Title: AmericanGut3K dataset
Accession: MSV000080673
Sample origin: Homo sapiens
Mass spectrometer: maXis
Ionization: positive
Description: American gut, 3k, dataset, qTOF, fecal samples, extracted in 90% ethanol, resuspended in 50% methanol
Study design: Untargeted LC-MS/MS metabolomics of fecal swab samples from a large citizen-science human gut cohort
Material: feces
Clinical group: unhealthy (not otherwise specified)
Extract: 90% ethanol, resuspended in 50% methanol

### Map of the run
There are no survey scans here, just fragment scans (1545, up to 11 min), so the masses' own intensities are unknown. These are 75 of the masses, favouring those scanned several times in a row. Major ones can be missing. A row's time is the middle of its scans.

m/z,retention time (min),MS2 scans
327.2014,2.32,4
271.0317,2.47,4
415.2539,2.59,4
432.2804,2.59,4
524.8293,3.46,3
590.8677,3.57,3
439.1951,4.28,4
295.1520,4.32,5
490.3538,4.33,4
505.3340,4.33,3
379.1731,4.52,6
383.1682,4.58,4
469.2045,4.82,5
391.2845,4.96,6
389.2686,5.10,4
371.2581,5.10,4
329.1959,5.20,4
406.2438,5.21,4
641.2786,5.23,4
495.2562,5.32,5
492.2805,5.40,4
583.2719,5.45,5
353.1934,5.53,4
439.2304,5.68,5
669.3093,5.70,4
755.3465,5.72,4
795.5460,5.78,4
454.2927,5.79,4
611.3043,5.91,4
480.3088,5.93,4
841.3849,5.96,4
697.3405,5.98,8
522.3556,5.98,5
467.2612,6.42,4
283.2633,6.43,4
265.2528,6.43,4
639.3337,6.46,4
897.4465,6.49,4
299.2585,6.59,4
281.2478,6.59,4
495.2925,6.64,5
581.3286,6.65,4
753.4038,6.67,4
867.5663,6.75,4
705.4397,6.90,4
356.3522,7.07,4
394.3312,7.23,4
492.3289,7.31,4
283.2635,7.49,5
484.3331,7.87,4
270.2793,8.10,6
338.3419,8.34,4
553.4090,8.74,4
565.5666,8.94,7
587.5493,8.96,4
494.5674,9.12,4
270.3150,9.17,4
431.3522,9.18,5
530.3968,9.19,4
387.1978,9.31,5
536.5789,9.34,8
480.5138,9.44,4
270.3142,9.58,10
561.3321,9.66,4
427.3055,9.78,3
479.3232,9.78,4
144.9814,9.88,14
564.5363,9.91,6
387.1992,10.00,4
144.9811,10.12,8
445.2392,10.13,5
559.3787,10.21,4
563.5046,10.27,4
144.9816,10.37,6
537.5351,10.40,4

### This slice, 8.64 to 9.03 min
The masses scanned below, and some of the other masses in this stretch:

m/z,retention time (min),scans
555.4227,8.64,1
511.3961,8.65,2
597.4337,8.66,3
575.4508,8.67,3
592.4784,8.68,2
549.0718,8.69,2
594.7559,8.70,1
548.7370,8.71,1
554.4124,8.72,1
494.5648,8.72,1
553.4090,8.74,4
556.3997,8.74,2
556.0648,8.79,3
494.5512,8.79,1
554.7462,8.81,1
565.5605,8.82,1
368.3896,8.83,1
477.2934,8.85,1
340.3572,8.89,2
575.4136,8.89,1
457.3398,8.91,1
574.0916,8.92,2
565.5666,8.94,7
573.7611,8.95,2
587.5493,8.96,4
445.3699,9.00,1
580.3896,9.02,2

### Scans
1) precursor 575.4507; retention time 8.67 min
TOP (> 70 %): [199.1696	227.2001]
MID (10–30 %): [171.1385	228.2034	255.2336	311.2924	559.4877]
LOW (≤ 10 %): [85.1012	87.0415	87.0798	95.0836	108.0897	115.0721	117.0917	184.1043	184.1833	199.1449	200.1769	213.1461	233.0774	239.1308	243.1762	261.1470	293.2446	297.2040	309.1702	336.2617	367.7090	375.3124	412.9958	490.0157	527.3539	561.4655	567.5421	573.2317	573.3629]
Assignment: Composition C32H63O8+; not identified further. A better scan would help confirm this.

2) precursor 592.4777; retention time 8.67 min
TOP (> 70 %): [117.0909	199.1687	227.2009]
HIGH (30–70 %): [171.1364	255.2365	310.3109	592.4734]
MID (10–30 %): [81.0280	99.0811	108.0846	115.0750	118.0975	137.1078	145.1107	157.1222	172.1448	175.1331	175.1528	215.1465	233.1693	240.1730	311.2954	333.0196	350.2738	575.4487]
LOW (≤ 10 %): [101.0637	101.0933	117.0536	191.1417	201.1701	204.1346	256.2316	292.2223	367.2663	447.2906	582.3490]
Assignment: Ion formula probably C32H66NO8+. A better scan would help confirm this.

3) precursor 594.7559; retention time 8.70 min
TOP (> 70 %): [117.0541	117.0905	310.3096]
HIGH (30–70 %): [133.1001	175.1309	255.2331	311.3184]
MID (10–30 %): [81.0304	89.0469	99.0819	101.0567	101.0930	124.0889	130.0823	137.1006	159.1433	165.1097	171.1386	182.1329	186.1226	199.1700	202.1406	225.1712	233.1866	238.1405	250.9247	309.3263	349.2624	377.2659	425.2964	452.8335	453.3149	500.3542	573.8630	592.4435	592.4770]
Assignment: Small ions: 133.1001 C10H13+, 117.0905 C6H13O2+, 117.0541 C5H9O3+.

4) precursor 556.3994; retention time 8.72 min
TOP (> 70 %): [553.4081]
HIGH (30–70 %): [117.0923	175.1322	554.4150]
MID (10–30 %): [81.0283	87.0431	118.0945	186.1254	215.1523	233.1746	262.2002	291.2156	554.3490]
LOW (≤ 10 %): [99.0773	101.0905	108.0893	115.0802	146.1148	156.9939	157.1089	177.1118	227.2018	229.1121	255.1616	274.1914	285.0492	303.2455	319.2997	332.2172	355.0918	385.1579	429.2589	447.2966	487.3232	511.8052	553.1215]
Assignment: Ion formula probably C34H54NO5+. A better scan would help confirm this.

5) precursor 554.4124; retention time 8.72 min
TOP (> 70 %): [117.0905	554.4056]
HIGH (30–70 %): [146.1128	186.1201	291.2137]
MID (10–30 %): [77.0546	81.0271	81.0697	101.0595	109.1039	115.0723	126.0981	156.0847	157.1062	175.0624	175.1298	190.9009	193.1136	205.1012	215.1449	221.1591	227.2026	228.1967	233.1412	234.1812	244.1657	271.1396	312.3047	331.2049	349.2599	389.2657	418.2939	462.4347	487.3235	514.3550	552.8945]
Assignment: Small ions: 101.0595 C5H9O2+, 81.0697 C6H9+.

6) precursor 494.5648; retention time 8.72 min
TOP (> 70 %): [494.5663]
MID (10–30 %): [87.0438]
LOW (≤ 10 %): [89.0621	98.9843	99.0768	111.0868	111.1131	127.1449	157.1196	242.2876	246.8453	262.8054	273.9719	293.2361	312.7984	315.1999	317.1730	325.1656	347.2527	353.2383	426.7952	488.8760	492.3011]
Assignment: Ion formula probably C34H72N+. A better scan would help confirm this.

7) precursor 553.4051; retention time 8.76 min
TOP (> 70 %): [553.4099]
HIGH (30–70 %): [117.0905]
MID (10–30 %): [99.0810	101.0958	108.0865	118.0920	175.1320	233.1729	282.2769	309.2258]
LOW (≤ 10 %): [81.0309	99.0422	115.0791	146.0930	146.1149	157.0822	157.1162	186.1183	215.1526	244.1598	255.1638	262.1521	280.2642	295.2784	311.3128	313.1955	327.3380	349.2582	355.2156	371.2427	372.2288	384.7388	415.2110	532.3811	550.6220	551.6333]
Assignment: Small ions: 117.0905 C6H13O2+, 101.0958 C6H13O+.

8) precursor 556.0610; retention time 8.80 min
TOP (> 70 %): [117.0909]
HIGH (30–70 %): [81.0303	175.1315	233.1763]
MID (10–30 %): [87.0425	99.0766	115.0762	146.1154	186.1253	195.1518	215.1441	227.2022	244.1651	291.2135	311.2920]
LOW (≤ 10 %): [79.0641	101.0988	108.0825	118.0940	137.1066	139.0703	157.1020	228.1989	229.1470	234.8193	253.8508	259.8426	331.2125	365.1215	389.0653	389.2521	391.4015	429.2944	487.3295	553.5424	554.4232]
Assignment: Small ions: 137.1066 C8H13N2+, 117.0909 C6H13O2+, 87.0425 C4H7O2+.

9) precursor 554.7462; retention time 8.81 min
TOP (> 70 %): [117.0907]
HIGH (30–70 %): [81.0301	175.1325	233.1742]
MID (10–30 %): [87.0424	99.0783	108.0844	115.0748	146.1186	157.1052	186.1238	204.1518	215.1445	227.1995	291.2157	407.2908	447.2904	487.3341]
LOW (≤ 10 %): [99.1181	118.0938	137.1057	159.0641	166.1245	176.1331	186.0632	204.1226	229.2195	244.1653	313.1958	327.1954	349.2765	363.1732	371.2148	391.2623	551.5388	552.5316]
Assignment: Small ions: 137.1057 C8H13N2+, 117.0907 C6H13O2+.

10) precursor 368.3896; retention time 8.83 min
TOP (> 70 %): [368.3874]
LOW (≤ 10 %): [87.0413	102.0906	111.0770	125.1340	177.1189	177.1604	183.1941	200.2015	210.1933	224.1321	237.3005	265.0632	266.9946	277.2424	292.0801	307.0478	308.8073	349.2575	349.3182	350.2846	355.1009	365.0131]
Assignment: Ion formula probably C24H50NO+. A better scan would help confirm this.

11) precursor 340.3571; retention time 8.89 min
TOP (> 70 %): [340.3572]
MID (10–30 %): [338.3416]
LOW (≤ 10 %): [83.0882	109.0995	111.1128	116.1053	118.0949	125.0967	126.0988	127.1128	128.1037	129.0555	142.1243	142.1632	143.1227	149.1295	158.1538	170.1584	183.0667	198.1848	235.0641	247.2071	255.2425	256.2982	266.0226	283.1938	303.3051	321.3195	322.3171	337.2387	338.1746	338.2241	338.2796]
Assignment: Ion formula probably C22H46NO+.

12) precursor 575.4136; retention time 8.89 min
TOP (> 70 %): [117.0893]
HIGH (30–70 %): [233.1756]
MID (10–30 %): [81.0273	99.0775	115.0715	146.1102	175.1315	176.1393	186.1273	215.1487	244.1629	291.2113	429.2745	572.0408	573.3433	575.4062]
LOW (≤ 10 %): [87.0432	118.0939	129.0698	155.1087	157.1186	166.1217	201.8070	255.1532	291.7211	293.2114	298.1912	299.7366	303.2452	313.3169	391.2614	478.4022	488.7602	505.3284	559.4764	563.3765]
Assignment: Small ions: 129.0698 C10H9+, 87.0432 C4H7O2+.

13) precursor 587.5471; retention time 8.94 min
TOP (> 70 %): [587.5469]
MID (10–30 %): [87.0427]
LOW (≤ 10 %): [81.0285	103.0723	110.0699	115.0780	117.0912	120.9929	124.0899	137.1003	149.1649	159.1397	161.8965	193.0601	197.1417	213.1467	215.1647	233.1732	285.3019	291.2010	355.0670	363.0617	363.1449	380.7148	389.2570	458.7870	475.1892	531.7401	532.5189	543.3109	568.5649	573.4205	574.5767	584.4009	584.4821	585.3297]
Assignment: Composition C36H72N2NaO2+; not identified further. This ion alone may not settle the call.

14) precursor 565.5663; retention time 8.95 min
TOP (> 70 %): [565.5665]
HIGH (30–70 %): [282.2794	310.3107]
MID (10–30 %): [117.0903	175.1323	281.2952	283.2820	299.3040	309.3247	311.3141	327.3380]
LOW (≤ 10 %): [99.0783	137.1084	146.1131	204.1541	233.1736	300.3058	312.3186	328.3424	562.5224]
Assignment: Ion formula probably C36H73N2O2+. A better scan would help confirm this.

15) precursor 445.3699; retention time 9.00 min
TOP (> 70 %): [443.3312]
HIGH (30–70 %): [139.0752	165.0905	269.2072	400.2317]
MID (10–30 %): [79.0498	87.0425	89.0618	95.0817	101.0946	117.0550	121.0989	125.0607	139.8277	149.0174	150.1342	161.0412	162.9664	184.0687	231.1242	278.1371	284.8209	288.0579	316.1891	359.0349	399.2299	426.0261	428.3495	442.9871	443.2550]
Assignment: Composition C29H49O3+; not identified further. A better scan would help confirm this.

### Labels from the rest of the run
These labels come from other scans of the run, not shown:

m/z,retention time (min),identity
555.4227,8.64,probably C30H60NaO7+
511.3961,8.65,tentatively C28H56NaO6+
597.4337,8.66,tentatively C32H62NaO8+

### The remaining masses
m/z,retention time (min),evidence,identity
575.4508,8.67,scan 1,probably C32H63O8+
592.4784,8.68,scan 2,tentatively C32H66NO8+
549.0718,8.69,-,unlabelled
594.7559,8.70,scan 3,unlabelled
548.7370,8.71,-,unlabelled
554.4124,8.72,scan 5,unlabelled
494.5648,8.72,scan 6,tentatively C34H72N+
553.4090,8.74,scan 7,unlabelled
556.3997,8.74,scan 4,tentatively C34H54NO5+
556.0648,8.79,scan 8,unlabelled
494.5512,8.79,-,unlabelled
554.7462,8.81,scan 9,unlabelled
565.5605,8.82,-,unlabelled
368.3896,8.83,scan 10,tentatively C24H50NO+
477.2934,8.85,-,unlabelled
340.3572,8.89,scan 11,tentatively C22H46NO+
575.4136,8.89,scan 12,unlabelled
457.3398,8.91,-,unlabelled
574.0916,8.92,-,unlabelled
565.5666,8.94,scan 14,tentatively C36H73N2O2+
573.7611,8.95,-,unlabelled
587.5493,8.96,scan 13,probably C36H72N2NaO2+
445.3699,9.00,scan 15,probably C29H49O3+
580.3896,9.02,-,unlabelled